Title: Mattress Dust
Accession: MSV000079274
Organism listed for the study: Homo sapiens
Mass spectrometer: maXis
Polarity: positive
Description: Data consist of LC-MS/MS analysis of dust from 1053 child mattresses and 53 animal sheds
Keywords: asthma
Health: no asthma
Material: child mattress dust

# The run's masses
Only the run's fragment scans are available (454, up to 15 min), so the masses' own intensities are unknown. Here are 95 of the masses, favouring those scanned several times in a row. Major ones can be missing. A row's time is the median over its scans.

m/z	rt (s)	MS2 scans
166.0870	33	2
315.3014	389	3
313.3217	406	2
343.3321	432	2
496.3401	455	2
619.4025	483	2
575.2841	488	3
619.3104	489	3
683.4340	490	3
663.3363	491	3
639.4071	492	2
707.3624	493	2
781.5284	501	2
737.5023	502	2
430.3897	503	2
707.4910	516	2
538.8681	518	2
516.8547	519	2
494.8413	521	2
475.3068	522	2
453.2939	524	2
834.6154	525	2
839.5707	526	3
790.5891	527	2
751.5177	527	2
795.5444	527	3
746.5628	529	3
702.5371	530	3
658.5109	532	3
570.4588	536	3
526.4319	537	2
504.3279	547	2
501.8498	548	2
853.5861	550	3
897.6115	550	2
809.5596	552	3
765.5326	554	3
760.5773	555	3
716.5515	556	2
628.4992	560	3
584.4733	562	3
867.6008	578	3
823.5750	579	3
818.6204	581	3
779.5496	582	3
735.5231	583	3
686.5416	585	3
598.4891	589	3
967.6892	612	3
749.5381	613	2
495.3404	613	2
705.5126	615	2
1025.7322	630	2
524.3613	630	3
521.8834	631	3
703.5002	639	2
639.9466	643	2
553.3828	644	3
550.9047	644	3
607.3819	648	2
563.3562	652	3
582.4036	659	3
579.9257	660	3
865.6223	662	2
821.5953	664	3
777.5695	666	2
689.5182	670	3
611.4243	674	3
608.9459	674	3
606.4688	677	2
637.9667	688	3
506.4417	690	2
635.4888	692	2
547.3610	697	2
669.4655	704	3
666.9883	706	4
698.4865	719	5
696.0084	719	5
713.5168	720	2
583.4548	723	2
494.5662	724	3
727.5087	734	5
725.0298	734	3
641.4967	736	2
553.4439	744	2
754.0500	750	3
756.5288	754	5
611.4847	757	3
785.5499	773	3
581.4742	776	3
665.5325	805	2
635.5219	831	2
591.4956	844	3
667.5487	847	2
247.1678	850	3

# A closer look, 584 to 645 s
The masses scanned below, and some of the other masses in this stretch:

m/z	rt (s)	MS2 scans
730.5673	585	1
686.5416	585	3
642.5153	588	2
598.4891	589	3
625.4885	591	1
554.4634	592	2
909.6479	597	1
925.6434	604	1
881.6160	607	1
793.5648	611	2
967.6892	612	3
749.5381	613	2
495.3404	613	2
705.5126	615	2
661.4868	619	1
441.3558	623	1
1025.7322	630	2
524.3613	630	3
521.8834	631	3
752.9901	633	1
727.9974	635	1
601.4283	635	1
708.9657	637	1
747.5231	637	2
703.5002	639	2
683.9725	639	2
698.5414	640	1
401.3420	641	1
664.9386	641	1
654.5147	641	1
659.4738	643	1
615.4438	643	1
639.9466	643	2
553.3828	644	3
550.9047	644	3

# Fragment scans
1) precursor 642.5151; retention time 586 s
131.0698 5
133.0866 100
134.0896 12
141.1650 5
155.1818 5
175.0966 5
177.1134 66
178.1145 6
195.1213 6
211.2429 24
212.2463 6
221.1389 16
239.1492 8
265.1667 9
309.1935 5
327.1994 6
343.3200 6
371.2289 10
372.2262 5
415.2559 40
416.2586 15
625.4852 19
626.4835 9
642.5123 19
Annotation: Likely formula C33H68O10 ([M+NH4]+, ion C33H72NO10+). Likely class: Organooxygen compounds.
Structure candidates for C33H68O10 [M+NH4]+, most likely first: CCCCCCCCCCCCCCCOCCOCCOCCOCCOCCOCCOCCOCCOCCO: 0.45 | other: 0.55
Peak assignments: 642.5123 = C33H72NO10+ (precursor) | 626.4835 = C32H68NO10+ loss of CH4 | 625.4852 = C33H69O10+ loss of NH3 | 415.2559 = C18H39O10+ | 372.2262 = C15H34NO9+ | 371.2289 = C16H35O9+ | 343.3200 = C21H43O3+ | 327.1994 = C14H31O8+ | 239.1492 = C10H23O6+ | 221.1389 = C10H21O5+ | 211.2429 = C15H31+ | 195.1213 = C8H19O5+ | 177.1134 = C8H17O4+ | 175.0966 = C8H15O4+ | 141.1650 = C10H21+ | 133.0866 = C6H13O3+ | 131.0698 = C6H11O3+

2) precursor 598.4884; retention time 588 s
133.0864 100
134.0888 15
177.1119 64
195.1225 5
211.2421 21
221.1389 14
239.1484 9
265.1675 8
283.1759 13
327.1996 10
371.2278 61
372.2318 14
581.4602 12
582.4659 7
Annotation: Tentatively CCCCCCCCCCCCCCCOCCOCCOCCOCCOCCOCCOCCOCCO or a related isomer (C31H64O9, [M+NH4]+). Likely class: Organooxygen compounds.
Structure candidates for C31H64O9 [M+NH4]+, most likely first: CCCCCCCCCCCCCCCOCCOCCOCCOCCOCCOCCOCCOCCO: 0.41 | other: 0.59
Peak assignments: 581.4602 = C31H65O9+ loss of NH3 | 371.2278 = C16H35O9+ | 327.1996 = C14H31O8+ | 283.1759 = C12H27O7+ | 239.1484 = C10H23O6+ | 211.2421 = C15H31+ | 195.1225 = C8H19O5+

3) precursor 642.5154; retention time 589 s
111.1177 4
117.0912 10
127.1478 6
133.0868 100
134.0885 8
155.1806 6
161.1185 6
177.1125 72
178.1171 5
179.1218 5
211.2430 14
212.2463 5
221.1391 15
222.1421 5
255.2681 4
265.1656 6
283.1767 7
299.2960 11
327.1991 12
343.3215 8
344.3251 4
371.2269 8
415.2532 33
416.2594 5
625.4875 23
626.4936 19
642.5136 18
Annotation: Likely formula C33H68O10 ([M+NH4]+, ion C33H72NO10+). Likely class: Organooxygen compounds.
Structure candidates for C33H68O10 [M+NH4]+, most likely first: CCCCCCCCCCCCCCCOCCOCCOCCOCCOCCOCCOCCOCCOCCO: 0.45 | other: 0.55
Peak assignments: 642.5136 = C33H72NO10+ (precursor) | 625.4875 = C33H69O10+ loss of NH3 | 415.2532 = C18H39O10+ | 371.2269 = C16H35O9+ | 343.3215 = C21H43O3+ | 299.2960 = C19H39O2+ | 283.1767 = C12H27O7+ | 265.1656 = C12H25O6+ | 255.2681 = C17H35O+ | 221.1391 = C10H21O5+ | 211.2430 = C15H31+ | 177.1125 = C8H17O4+ | 161.1185 = C8H17O3+ | 155.1806 = C11H23+ | 133.0868 = C6H13O3+ | 127.1478 = C9H19+ | 117.0912 = C6H13O2+ | 111.1177 = C8H15+

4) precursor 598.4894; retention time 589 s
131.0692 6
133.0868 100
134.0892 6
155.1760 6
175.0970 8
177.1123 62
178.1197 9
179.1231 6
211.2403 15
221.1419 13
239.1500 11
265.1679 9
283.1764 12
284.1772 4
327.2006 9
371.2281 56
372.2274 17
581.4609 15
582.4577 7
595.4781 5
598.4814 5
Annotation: Tentatively CCCCCCCCCCCCCCCOCCOCCOCCOCCOCCOCCOCCOCCO or a related isomer (C31H64O9, [M+NH4]+). Likely class: Organooxygen compounds.
Structure candidates for C31H64O9 [M+NH4]+, most likely first: CCCCCCCCCCCCCCCOCCOCCOCCOCCOCCOCCOCCOCCO: 0.41 | other: 0.59
Peak assignments: 598.4814 = C31H68NO9+ (precursor) | 582.4577 = C30H64NO9+ loss of CH4 | 581.4609 = C31H65O9+ loss of NH3 | 371.2281 = C16H35O9+ | 327.2006 = C14H31O8+ | 283.1764 = C12H27O7+ | 239.1500 = C10H23O6+ | 211.2403 = C15H31+ | 175.0970 = C8H15O4+ | 131.0692 = C6H11O3+

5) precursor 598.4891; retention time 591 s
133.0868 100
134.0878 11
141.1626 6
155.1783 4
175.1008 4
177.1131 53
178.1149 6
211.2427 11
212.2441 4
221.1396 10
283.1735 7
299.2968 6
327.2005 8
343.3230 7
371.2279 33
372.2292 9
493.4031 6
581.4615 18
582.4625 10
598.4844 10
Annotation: Tentatively CCCCCCCCCCCCCCCOCCOCCOCCOCCOCCOCCOCCOCCO or a related isomer (C31H64O9, [M+NH4]+). Likely class: Organooxygen compounds.
Structure candidates for C31H64O9 [M+NH4]+, most likely first: CCCCCCCCCCCCCCCOCCOCCOCCOCCOCCOCCOCCOCCO: 0.41 | other: 0.59
Peak assignments: 598.4844 = C31H68NO9+ (precursor) | 582.4625 = C30H64NO9+ loss of CH4 | 581.4615 = C31H65O9+ loss of NH3 | 371.2279 = C16H35O9+ | 327.2005 = C14H31O8+ | 299.2968 = C19H39O2+ | 283.1735 = C12H27O7+ | 211.2427 = C15H31+ | 155.1783 = C11H23+ | 141.1626 = C10H21+

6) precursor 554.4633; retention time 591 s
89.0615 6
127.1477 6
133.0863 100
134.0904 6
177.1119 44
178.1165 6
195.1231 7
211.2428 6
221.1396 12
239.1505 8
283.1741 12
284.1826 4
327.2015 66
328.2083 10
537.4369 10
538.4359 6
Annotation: Tentatively CCCCCCCCCCCCCCCOCCOCCOCCOCCOCCOCCOCCO or a related isomer (C29H60O8, [M+NH4]+). Likely class: Organooxygen compounds.
Peak assignments: 538.4359 = C28H60NO8+ loss of CH4 | 537.4369 = C29H61O8+ loss of NH3 | 327.2015 = C14H31O8+ | 284.1826 = C15H26NO4+ | 283.1741 = C12H27O7+ | 239.1505 = C10H23O6+ | 211.2428 = C15H31+ | 195.1231 = C8H19O5+ | 127.1477 = C9H19+

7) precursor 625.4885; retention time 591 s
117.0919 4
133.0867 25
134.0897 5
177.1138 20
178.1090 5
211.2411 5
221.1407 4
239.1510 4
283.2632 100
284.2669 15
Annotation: Comes out with scan 1, and together they fit one molecule, C33H68O10, as [M+NH4]+ there and [M+H]+ here. Tentatively CCCCCCCCCCCCCCCOCCOCCOCCOCCOCCOCCOCCOCCOCCO or a related isomer (C33H68O10, [M+H]+).
Peak assignments: 283.2632 = C18H35O2+ | 239.1510 = C10H23O6+ | 221.1407 = C10H21O5+ | 211.2411 = C15H31+ | 177.1138 = C8H17O4+ | 133.0867 = C6H13O3+ | 117.0919 = C6H13O2+

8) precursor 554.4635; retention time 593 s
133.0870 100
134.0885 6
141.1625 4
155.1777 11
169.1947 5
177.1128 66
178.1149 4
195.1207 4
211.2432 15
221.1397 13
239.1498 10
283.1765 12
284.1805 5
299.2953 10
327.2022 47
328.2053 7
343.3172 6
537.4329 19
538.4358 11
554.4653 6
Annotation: Tentatively CCCCCCCCCCCCCCCOCCOCCOCCOCCOCCOCCOCCO or a related isomer (C29H60O8, [M+NH4]+). Likely class: Organooxygen compounds.
Peak assignments: 554.4653 = C29H64NO8+ (precursor) | 538.4358 = C28H60NO8+ loss of CH4 | 537.4329 = C29H61O8+ loss of NH3 | 327.2022 = C14H31O8+ | 299.2953 = C19H39O2+ | 283.1765 = C12H27O7+ | 239.1498 = C10H23O6+ | 211.2432 = C15H31+ | 195.1207 = C8H19O5+ | 169.1947 = C12H25+ | 155.1777 = C11H23+ | 141.1625 = C10H21+

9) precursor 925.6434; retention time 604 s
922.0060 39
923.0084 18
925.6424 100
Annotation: Tentative composition C46H94NaO16+. Another ion of the same compound would help confirm this.

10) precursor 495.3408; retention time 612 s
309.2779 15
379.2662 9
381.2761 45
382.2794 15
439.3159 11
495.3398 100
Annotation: Candidate ion formulas, none certain: C27H47N2O6+ 0.13.

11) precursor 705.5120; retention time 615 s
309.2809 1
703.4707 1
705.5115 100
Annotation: Tentative composition C36H74NaO11+. Another ion of the same compound would help confirm this.

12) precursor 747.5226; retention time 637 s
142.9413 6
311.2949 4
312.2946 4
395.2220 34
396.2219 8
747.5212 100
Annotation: Tentative composition C38H76NaO12+. This scan alone may not settle the call.

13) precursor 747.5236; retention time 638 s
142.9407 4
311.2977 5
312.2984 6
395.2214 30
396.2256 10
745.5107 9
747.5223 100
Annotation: Tentative composition C38H76NaO12+. This scan alone may not settle the call.

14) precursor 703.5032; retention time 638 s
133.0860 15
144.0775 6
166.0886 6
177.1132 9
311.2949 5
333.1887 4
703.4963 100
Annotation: Tentatively CCCCCCCCCCCCCCCCCC(=O)OCCOCCOCCOCCOCCOCCOCCOCCOCCO or a related isomer (C36H72O11, [M+Na]+). Another ion of the same compound would help confirm this.
Peak assignments: 703.4963 = C36H72NaO11+ (precursor) | 311.2949 = C20H39O2+ | 177.1132 = C8H17O4+ | 133.0860 = C6H13O3+

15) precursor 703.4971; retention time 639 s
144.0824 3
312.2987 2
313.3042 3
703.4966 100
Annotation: Tentative composition C36H72NaO11+. Another ion of the same compound would help confirm this.

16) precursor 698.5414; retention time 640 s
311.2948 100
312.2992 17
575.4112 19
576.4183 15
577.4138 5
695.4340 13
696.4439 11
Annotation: Comes out with scan 14, and the two masses fit one molecule, C36H72O11, as [M+Na]+ there and [M+NH4]+ here. Tentatively CCCCCCCCCCCCCCCCCC(=O)OCCOCCOCCOCCOCCOCCOCCOCCOCCO or a related isomer (C36H72O11, [M+NH4]+). Likely class: Fatty Acyls. This scan alone may not settle the call.
Peak assignments: 311.2948 = C20H39O2+

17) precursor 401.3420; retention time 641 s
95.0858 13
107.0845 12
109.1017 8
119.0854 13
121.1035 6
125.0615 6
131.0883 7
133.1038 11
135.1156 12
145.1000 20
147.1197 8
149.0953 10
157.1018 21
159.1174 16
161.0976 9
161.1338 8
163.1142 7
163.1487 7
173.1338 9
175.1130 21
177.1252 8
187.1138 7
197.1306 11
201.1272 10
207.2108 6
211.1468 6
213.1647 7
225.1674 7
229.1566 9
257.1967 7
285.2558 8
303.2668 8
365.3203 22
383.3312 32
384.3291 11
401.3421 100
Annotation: C27H44O2, [M+H]+: 7-Oxocholesterol or an isomer (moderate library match). C(CC(C)C)CC(C)C1CCC2C3C(=O)C=C4CC(O)CCC4(C)C3CCC12C. Compound class: Lipids and lipid-like molecules > Steroids and steroid derivatives.
Peak assignments: 401.3421 = C27H45O2+ (precursor) | 383.3312 = C27H43O+ loss of H2O | 365.3203 = C27H41+ loss of 2 H2O | 229.1566 = C16H21O+ loss of C11H24O | 213.1647 = C16H21+ loss of C11H24O2 | 211.1468 = C16H19+ | 201.1272 = C14H17O+ | 197.1306 = C15H17+ | 175.1130 = C12H15O+ | 173.1338 = C13H17+ | 161.0976 = C11H13O+ | 159.1174 = C12H15+ | 157.1018 = C12H13+ | 149.0953 = C10H13O+ | 145.1000 = C11H13+ | 135.1156 = C10H15+ | 119.0854 = C9H11+ | 109.1017 = C8H13+ | 107.0845 = C8H11+ | 95.0858 = C7H11+

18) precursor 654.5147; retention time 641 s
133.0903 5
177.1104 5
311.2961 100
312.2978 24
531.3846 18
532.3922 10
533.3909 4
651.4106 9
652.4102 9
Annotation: Likely formula C34H68O10 ([M+NH4]+, ion C34H72NO10+). Another ion of the same compound would help confirm this.
Peak assignments: 311.2961 = C20H39O2+

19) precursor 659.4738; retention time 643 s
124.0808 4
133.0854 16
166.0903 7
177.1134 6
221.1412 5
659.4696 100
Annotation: Elutes with scan 18, and together they fit one molecule, C34H68O10, as [M+NH4]+ there and [M+Na]+ here. Tentatively CCCCCCCCCCCCCCCCCC(=O)OCCOCCOCCOCCOCCOCCOCCOCCO or a related isomer (C34H68O10, [M+Na]+). This scan alone may not settle the call.

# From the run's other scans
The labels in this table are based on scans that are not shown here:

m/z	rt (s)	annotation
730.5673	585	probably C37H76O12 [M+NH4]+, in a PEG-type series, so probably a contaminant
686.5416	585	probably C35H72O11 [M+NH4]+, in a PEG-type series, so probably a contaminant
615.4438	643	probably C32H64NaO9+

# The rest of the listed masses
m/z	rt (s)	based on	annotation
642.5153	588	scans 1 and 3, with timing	probably [M+NH4]+ of the molecule that gives 625.4885 (tentatively CCCCCCCCCCCCCCCOCCOCCOCCOCCOCCOCCOCCOCCOCCO or an isomer), usually a lab contaminant
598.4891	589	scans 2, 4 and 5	tentatively CCCCCCCCCCCCCCCOCCOCCOCCOCCOCCOCCOCCOCCO or an isomer, C31H64O9 [M+NH4]+, usually a lab contaminant
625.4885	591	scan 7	tentatively CCCCCCCCCCCCCCCOCCOCCOCCOCCOCCOCCOCCOCCOCCO or an isomer, C33H68O10 [M+H]+, usually a lab contaminant
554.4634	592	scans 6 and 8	tentatively CCCCCCCCCCCCCCCOCCOCCOCCOCCOCCOCCOCCO or an isomer, C29H60O8 [M+NH4]+, usually a lab contaminant
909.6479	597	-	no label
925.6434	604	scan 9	tentatively C46H94NaO16+
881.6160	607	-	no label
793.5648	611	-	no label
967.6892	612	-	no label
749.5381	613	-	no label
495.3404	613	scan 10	no label
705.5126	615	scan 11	tentatively C36H74NaO11+
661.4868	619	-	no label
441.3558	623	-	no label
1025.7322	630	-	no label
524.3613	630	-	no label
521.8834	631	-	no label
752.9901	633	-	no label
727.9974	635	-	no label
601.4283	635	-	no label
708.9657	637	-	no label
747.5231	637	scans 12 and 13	tentatively C38H76NaO12+
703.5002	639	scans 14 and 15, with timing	probably [M+Na]+ of the molecule that gives 698.5414 (C36H72O11), usually a lab contaminant
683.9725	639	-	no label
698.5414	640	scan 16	tentatively CCCCCCCCCCCCCCCCCC(=O)OCCOCCOCCOCCOCCOCCOCCOCCOCCO or an isomer, C36H72O11 [M+NH4]+, usually a lab contaminant
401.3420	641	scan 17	tentatively 7-Oxocholesterol or an isomer, C27H44O2 [M+H]+
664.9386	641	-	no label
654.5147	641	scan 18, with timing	probably [M+NH4]+ of the molecule that gives 659.4738 (C34H68O10), usually a lab contaminant
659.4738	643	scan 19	tentatively CCCCCCCCCCCCCCCCCC(=O)OCCOCCOCCOCCOCCOCCOCCOCCO or an isomer, C34H68O10 [M+Na]+, usually a lab contaminant
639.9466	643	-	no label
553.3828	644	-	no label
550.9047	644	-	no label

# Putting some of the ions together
- At 591 s, 2 masses probably come from one molecule, tentatively CCCCCCCCCCCCCCCOCCOCCOCCOCCOCCOCCOCCOCCOCCO or an isomer (C33H68O10), usually a lab contaminant: 625.4885 [M+H]+ and 642.5153 [M+NH4]+.
- At 640 s, 2 masses probably come from one molecule, tentatively CCCCCCCCCCCCCCCCCC(=O)OCCOCCOCCOCCOCCOCCOCCOCCOCCO or an isomer (C36H72O11), usually a lab contaminant: 698.5414 [M+NH4]+ and 703.5002 [M+Na]+.
- At 643 s, 2 masses probably come from one molecule, tentatively CCCCCCCCCCCCCCCCCC(=O)OCCOCCOCCOCCOCCOCCOCCOCCO or an isomer (C34H68O10), usually a lab contaminant: 659.4738 [M+Na]+ and 654.5147 [M+NH4]+.